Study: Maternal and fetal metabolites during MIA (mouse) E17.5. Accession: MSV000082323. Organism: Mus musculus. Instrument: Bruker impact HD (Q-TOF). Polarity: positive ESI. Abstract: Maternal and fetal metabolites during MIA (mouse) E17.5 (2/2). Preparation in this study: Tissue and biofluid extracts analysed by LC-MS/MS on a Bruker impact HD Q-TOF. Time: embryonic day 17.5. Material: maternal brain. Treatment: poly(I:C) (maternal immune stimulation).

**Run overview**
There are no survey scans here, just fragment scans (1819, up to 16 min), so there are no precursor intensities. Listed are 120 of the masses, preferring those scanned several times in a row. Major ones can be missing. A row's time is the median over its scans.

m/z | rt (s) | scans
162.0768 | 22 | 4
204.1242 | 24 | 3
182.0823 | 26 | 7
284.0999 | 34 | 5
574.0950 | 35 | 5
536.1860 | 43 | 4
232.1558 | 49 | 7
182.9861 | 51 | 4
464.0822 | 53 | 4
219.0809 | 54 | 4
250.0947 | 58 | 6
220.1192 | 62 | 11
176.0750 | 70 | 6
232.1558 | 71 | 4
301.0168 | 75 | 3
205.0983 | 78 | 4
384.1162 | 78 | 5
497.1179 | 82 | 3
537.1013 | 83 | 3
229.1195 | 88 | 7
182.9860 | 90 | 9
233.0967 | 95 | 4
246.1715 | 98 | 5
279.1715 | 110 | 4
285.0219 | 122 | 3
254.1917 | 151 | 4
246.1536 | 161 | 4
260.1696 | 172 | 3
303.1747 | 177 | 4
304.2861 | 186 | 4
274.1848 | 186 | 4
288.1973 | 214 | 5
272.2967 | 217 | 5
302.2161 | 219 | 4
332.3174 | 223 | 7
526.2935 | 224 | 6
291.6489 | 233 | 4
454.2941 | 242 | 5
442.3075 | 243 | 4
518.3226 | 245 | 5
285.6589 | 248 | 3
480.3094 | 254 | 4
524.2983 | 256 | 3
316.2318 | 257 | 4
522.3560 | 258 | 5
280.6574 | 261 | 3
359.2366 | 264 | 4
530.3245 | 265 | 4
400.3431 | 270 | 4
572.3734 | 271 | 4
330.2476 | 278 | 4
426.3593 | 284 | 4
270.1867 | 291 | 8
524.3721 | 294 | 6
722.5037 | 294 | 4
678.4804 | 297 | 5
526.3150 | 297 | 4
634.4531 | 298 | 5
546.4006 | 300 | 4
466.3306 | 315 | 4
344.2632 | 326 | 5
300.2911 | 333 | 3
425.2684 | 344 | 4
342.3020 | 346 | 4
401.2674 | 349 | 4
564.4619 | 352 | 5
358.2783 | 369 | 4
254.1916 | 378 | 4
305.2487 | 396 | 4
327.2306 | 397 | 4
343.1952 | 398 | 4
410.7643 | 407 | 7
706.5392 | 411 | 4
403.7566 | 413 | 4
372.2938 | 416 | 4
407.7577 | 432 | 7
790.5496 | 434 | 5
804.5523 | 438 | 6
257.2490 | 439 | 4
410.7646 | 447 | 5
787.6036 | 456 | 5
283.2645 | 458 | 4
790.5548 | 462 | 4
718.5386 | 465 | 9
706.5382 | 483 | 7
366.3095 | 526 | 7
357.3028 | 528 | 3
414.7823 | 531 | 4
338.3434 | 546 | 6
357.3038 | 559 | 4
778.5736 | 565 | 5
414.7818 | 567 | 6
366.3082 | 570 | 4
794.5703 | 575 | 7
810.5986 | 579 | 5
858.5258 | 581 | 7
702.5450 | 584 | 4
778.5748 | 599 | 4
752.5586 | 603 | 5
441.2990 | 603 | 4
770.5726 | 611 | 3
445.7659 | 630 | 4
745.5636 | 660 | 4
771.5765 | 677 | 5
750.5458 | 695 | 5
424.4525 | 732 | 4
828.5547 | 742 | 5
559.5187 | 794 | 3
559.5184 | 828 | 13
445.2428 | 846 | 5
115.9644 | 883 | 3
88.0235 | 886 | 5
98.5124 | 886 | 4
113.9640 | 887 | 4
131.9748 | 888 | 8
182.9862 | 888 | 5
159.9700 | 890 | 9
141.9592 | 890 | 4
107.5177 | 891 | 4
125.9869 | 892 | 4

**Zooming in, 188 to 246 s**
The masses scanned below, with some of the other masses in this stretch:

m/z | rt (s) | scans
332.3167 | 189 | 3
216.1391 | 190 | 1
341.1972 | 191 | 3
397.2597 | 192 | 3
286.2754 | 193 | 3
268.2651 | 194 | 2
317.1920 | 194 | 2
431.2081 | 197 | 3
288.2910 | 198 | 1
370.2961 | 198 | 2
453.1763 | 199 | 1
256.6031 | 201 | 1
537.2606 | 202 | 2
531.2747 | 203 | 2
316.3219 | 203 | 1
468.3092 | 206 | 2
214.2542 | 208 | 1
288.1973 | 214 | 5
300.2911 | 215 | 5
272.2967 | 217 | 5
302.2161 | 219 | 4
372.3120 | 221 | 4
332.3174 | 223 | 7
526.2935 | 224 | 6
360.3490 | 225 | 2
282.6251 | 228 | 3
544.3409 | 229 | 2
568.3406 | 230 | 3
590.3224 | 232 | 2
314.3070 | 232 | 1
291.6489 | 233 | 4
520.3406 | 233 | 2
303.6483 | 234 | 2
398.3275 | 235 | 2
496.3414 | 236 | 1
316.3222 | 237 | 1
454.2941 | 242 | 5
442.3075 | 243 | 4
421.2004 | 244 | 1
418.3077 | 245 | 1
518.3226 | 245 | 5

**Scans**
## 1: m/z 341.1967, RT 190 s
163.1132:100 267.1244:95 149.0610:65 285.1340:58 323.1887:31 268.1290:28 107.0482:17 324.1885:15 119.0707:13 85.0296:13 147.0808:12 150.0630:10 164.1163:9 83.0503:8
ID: Mass differences fit C4H8 to 285.1340. By mass alone: 119.0707 C5H11O3+, 83.0503 C5H7O+.

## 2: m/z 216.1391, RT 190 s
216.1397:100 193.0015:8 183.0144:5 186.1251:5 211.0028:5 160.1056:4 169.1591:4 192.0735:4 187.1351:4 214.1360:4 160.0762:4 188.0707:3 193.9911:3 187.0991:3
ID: Best ion formula, uncertain: C14H18NO+. The call may need more than this one scan.

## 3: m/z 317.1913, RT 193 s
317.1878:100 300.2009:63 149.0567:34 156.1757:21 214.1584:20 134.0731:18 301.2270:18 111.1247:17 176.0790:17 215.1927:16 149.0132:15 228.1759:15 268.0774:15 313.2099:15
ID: By mass alone: 156.1757 C10H22N+.

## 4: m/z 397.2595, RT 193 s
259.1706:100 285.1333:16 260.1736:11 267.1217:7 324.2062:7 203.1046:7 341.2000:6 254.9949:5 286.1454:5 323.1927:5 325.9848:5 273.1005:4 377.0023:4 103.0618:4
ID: Composition C22H37O6+; not identified further. This scan alone may not settle the call. Much of the strong signal is not assigned to this ion.

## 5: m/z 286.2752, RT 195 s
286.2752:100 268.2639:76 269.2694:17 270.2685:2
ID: Ion C17H36NO2+, likely [M+H]+ of C17H35NO2; structure open. (p = 0.90).
Peaks:
m/z 268.2639 C17H34NO+ loss of H2O
m/z 286.2752 precursor

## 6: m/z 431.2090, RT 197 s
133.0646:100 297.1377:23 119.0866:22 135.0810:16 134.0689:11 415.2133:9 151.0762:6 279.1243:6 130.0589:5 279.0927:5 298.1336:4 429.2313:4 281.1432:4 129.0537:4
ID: Ion C24H31O7+, likely [M+H]+ of C24H30O7; structure open. (p = 0.90).
Peaks:
m/z 119.0866 C9H11+
m/z 133.0646 C9H9O+
m/z 135.0810 C9H11O+
m/z 151.0762 C9H11O2+
m/z 279.1243 C15H19O5+

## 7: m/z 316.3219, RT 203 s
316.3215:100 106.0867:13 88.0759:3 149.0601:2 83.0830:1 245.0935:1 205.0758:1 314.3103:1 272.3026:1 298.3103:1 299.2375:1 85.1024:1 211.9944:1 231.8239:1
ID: Composition C19H42NO2+; not identified further. (p = 0.96).
Peaks:
m/z 88.0759 C4H10NO+
m/z 106.0867 C4H12NO2+
m/z 298.3103 C19H40NO+ loss of H2O
m/z 316.3215 precursor
Structure candidates, most likely first:
FA 19:0, CCCCCCCCCCCCCCCCCCC(=O)O as [M+NH4]+ 0.26
Methyl stearate, CCCCCCCCCCCCCCCCCC(=O)OC as [M+NH4]+ 0.15
2-[2-hydroxyethyl(pentadecyl)amino]ethanol, CCCCCCCCCCCCCCCN(CCO)CCO as [M+H]+ 0.04
other 0.55

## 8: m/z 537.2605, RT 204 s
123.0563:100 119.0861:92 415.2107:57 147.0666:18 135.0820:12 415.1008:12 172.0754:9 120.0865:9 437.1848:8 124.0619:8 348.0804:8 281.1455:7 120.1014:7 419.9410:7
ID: By mass alone: 120.1014 C5H14NO2+, 119.0861 C9H11+.

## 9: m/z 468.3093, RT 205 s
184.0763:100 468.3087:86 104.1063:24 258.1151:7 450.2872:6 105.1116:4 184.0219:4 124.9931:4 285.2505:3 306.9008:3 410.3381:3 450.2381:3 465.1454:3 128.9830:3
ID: Composition C22H47NO7P+; not identified further. (p = 0.99).
Peaks:
m/z 104.1063 C5H14NO+
m/z 184.0763 C12H10NO+
m/z 468.3087 precursor

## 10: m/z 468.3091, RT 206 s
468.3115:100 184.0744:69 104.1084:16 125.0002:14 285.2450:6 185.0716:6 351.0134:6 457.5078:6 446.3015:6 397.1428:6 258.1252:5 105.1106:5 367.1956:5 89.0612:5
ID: Fragments are those of a lysophosphatidylcholine. Mass fits LPC 14:0, C22H46NO7P, as [M+H]+.
Peaks:
m/z 125.0002 C2H6O4P+
m/z 468.3115 precursor

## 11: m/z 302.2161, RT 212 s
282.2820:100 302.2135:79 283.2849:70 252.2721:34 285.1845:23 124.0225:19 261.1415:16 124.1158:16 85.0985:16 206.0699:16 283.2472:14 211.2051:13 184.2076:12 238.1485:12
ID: Best ion formula, uncertain: C16H32NO2S+. This scan alone may not settle the call. Much of the strong signal is not assigned to this ion.

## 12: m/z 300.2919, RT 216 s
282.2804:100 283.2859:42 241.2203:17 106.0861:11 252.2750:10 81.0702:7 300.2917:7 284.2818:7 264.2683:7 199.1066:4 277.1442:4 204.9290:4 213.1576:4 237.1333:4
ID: Composition C18H38NO2+; not identified further. (p = 0.99).
Peaks:
m/z 81.0702 C6H9+
m/z 106.0861 C4H12NO2+
m/z 264.2683 C18H34N+ loss of 2 H2O
m/z 282.2804 C18H36NO+ loss of H2O
m/z 300.2917 precursor

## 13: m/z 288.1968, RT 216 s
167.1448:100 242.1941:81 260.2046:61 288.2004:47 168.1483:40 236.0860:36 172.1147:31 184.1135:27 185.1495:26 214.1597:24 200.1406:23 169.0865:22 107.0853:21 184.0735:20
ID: Best ion formula, uncertain: C18H26NO2+. Much of the strong signal is not assigned to this ion.

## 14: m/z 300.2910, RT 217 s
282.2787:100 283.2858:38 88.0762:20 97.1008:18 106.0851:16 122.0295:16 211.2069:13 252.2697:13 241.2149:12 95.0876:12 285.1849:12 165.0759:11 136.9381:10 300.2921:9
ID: Composition C18H38NO2+; not identified further. (p = 1.00).
Peaks:
m/z 88.0762 C4H10NO+
m/z 97.1008 C7H13+
m/z 106.0851 C4H12NO2+
m/z 211.2069 C14H27O+ loss of C4H11NO
m/z 241.2149 C15H29O2+ loss of C3H9N
m/z 252.2697 C17H34N+ loss of CH4O2
m/z 282.2787 C18H36NO+ loss of H2O
m/z 300.2921 precursor

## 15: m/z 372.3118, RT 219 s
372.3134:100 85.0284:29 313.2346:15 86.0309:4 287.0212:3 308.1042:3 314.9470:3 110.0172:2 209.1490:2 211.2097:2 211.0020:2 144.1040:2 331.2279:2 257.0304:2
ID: Composition C21H42NO4+; not identified further. (p = 1.00). Likely class: Fatty Acyls.
Peaks:
m/z 85.0284 C4H5O2+
m/z 372.3134 precursor

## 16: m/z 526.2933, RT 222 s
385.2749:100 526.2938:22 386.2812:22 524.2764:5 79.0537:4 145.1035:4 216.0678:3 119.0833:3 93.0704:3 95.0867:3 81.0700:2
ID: [M+H]+ of LPE 22:6, C27H44NO7P (rule-based lipid annotation). Double-bond position and branching are not determined.
Peaks:
m/z 79.0537 C6H7+
m/z 385.2749 C25H37O3+
m/z 526.2938 precursor

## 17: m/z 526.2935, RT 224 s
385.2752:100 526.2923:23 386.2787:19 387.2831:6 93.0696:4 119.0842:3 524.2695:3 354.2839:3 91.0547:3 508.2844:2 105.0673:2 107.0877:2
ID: Lipid: LPE 22:6 (C27H44NO7P, [M+H]+). Double-bond position and branching are not determined.
Peaks:
m/z 93.0696 C7H9+
m/z 385.2752 C25H37O3+
m/z 526.2923 precursor

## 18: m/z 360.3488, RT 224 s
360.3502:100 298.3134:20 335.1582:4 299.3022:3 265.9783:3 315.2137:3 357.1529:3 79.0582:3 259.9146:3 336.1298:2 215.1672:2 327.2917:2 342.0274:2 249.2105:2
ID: Best ion formula, uncertain: C21H46NO3+.

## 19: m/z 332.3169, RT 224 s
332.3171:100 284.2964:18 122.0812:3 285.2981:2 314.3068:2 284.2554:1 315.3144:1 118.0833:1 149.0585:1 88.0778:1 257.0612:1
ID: Ion C19H42NO3+, likely [M+H]+ of C19H41NO3; structure open. (p = 0.78).
Peaks:
m/z 122.0812 C4H12NO3+
m/z 284.2964 C18H38NO+ loss of CH4O2
m/z 314.3068 C19H40NO2+ loss of H2O
m/z 332.3171 precursor
Structure candidates for C19H41NO3 [M+H]+, most likely first:
CCCCCCCCCCCCCCC[N+]([O-])(CCO)CCO (in silico) 0.20
other 0.80

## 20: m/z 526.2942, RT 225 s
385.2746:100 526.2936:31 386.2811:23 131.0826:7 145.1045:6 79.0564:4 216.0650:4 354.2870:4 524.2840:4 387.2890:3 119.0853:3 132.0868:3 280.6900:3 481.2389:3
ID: [M+H]+ of LPE 22:6, C27H44NO7P (rule-based lipid annotation).
Peaks:
m/z 216.0650 C12H10NO3+
m/z 385.2746 C25H37O3+
m/z 386.2811 C21H41NO3P+
m/z 526.2936 precursor

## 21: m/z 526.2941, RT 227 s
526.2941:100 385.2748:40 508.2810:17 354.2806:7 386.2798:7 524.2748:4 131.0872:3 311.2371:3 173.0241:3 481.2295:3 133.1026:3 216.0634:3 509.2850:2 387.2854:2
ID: Lipid: LPE 22:6 (C27H44NO7P, [M+H]+). Double-bond position and branching are not determined.
Peaks:
m/z 216.0634 C5H15NO6P+
m/z 311.2371 C22H31O+
m/z 354.2806 C24H36NO+
m/z 385.2748 C25H37O3+
m/z 508.2810 C27H43NO6P+ loss of H2O
m/z 526.2941 precursor

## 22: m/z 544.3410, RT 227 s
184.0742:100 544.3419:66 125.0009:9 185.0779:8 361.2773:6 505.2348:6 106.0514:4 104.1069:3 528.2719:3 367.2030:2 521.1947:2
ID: lysophosphatidylcholine; LPC 20:4; C28H50NO7P; [M+H]+.
Peaks:
m/z 125.0009 C2H6O4P+
m/z 184.0742 C5H15NO4P+
m/z 544.3419 precursor

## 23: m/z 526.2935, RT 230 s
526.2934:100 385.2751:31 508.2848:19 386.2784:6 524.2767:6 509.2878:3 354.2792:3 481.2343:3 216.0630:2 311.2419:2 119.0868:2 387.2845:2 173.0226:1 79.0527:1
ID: Lipid: LPE 22:6 (C27H44NO7P, [M+H]+).
Peaks:
m/z 216.0630 C5H15NO6P+
m/z 385.2751 C25H37O3+
m/z 481.2343 C25H38O7P+ loss of C2H7N
m/z 508.2848 C27H43NO6P+ loss of H2O
m/z 526.2934 precursor

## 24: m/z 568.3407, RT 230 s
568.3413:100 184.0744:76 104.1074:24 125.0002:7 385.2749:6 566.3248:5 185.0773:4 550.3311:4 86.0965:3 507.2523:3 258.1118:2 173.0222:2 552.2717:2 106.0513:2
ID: Level 3: LPC 22:6 | C30H50NO7P | [M+H]+. Double-bond position and branching are not determined.
Peaks:
m/z 86.0965 C5H12N+
m/z 104.1074 C5H14NO+
m/z 125.0002 C2H6O4P+
m/z 385.2749 C25H37O3+
m/z 550.3311 C30H49NO6P+ loss of H2O
m/z 568.3413 precursor

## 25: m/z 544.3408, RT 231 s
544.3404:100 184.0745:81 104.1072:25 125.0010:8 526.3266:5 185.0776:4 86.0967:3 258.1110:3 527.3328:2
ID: [M+H]+ of LPC 20:4, C28H50NO7P (rule-based lipid annotation). The chain is known only by its carbons and double bonds.
Peaks:
m/z 104.1072 C5H14NO+
m/z 125.0010 C2H6O4P+
m/z 526.3266 C28H49NO6P+ loss of H2O
m/z 544.3404 precursor

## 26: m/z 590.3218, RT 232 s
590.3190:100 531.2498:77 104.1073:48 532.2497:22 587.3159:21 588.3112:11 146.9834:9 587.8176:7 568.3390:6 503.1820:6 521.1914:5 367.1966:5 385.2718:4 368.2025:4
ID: Appears at about the same time as scan 24, and together they fit one molecule, C30H50NO7P, as [M+H]+ there and [M+Na]+ here. Likely the lipid LPC 22:6 (C30H50NO7P, [M+Na]+). (p = 0.82).
Peaks:
m/z 104.1073 C5H14NO+
m/z 146.9834 C4H4O4P+
m/z 531.2498 C27H41NaO7P+ loss of C3H9N
m/z 590.3190 precursor

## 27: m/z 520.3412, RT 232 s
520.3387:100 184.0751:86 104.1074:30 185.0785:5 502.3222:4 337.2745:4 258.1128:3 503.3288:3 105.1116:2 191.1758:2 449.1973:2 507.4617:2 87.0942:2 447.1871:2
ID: Lipid: LPC 18:2 (C26H50NO7P, [M+H]+).
Peaks:
m/z 104.1074 C5H14NO+
m/z 184.0751 C12H10NO+
m/z 337.2745 C21H37O3+
m/z 520.3387 precursor

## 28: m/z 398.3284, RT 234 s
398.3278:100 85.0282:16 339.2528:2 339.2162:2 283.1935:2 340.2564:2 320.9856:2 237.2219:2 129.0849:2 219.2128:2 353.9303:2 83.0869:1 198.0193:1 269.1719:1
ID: Composition C23H44NO4+; not identified further. (p = 0.93).
Peaks:
m/z 85.0282 C4H5O2+
m/z 237.2219 C16H29O+
m/z 339.2528 C20H35O4+ loss of C3H9N
m/z 398.3278 precursor

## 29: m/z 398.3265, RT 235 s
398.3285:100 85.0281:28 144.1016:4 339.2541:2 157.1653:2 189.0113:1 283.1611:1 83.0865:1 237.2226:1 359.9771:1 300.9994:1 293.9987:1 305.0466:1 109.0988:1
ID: Level 3: CAR 16:1 | C23H43NO4 | [M+H]+.
Peaks:
m/z 83.0865 C6H11+
m/z 85.0281 C4H5O2+
m/z 144.1016 C7H14NO2+
m/z 237.2226 C16H29O+
m/z 339.2541 C20H35O4+ loss of C3H9N
m/z 398.3285 precursor

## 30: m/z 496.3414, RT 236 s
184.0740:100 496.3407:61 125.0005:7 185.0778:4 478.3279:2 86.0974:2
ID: Composition C24H51NO7P+; not identified further. (p = 0.99). Likely class: Glycerophospholipids.
Peaks:
m/z 125.0005 C2H6O4P+
m/z 184.0740 C5H15NO4P+
m/z 496.3407 precursor

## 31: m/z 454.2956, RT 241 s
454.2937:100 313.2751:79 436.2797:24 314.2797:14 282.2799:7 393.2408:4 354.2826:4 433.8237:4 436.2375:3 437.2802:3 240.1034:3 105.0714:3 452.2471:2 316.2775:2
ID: [M+H]+ of LPE 16:0, C21H44NO7P (rule-based lipid annotation).
Peaks:
m/z 282.2799 C18H36NO+
m/z 313.2751 C19H37O3+
m/z 393.2408 C19H38O6P+ loss of C2H7NO
m/z 436.2797 C21H43NO6P+ loss of H2O
m/z 454.2937 precursor

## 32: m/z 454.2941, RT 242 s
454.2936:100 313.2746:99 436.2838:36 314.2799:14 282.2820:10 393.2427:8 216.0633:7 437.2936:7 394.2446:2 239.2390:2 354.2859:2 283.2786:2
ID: Level 3: LPE 16:0 | C21H44NO7P | [M+H]+. The spectrum gives chain length, not branching or attachment site.
Peaks:
m/z 216.0633 C5H15NO6P+
m/z 313.2746 C19H37O3+
m/z 393.2427 C19H38O6P+ loss of C2H7NO
m/z 436.2838 C21H43NO6P+ loss of H2O

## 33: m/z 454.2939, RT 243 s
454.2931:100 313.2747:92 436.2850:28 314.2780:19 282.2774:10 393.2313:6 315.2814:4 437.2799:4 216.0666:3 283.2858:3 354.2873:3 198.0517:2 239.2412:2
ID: Level 3: LPE 16:0 | C21H44NO7P | [M+H]+. The spectrum gives chain length, not branching or attachment site.
Peaks:
m/z 282.2774 C18H36NO+
m/z 313.2747 C19H37O3+
m/z 436.2850 C21H43NO6P+ loss of H2O
m/z 454.2931 precursor

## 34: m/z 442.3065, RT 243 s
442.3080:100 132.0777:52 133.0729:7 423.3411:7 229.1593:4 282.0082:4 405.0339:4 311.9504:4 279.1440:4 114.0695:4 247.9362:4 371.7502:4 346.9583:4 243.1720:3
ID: Best ion formula, uncertain: C26H40N3O3+. (p = 0.53).
Peaks:
m/z 132.0777 C4H10N3O2+
m/z 229.1593 C16H21O+
m/z 243.1720 C12H23N2O3+
m/z 442.3080 precursor

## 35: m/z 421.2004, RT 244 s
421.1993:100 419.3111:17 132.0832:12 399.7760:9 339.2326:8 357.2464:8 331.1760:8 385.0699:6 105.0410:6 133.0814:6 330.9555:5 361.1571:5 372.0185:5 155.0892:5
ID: Unassigned.

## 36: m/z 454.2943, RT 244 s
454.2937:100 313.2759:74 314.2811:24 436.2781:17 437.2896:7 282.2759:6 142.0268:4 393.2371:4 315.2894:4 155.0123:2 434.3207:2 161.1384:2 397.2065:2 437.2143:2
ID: [M+H]+ of LPE 16:0, C21H44NO7P (rule-based lipid annotation). The spectrum gives chain length, not branching or attachment site.
Peaks:
m/z 142.0268 C2H9NO4P+
m/z 313.2759 C19H37O3+
m/z 315.2894 C19H39O3+
m/z 454.2937 precursor

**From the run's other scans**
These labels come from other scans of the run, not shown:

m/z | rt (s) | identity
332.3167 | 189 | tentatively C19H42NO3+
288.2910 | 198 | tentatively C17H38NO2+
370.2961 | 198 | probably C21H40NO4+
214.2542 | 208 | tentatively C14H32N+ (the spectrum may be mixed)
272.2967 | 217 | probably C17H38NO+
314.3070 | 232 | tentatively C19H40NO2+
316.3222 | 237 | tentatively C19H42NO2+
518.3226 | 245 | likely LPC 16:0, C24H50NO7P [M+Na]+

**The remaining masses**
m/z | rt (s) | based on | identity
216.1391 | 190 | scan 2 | tentatively C14H18NO+
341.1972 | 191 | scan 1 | no label
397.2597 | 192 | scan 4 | probably C22H37O6+ (the spectrum may be mixed)
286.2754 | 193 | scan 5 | probably C17H35NO2 [M+H]+
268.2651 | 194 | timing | probably [M+H-H2O]+ of the molecule that gives 286.2754 (C17H35NO2)
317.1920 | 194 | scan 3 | no label
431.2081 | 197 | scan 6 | probably C24H30O7 [M+H]+
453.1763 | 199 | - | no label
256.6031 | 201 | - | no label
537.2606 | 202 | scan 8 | no label
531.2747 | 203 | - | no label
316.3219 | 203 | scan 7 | C19H42NO2+
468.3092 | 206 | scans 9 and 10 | LPC 14:0, C22H46NO7P [M+H]+
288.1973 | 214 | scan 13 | tentatively C18H26NO2+ (the spectrum may be mixed)
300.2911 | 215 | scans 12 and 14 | C18H38NO2+
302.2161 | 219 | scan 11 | tentatively C16H32NO2S+ (the spectrum may be mixed)
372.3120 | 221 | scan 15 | C21H42NO4+
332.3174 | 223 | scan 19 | probably C19H41NO3 [M+H]+
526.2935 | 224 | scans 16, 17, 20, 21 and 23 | LPE 22:6, C27H44NO7P [M+H]+
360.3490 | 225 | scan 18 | tentatively C21H46NO3+
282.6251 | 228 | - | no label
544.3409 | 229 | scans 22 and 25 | LPC 20:4, C28H50NO7P [M+H]+
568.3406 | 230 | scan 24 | LPC 22:6, C30H50NO7P [M+H]+
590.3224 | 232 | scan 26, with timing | probably [M+Na]+ of the molecule that gives 568.3406 (LPC 22:6)
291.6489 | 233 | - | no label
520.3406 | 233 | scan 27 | LPC 18:2, C26H50NO7P [M+H]+
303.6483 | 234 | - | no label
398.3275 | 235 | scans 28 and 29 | CAR 16:1, C23H43NO4 [M+H]+
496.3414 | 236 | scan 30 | C24H51NO7P+
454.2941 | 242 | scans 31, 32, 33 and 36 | LPE 16:0, C21H44NO7P [M+H]+
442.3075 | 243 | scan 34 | tentatively C26H40N3O3+
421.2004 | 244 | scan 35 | no label
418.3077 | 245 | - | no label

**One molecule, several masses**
- At 193 s, 2 masses probably come from one molecule, C17H35NO2: 286.2754 [M+H]+ and 268.2651 [M+H-H2O]+.
- At 230 s, 2 masses probably come from one molecule, LPC 22:6 (C30H50NO7P): 568.3406 [M+H]+ and 590.3224 [M+Na]+.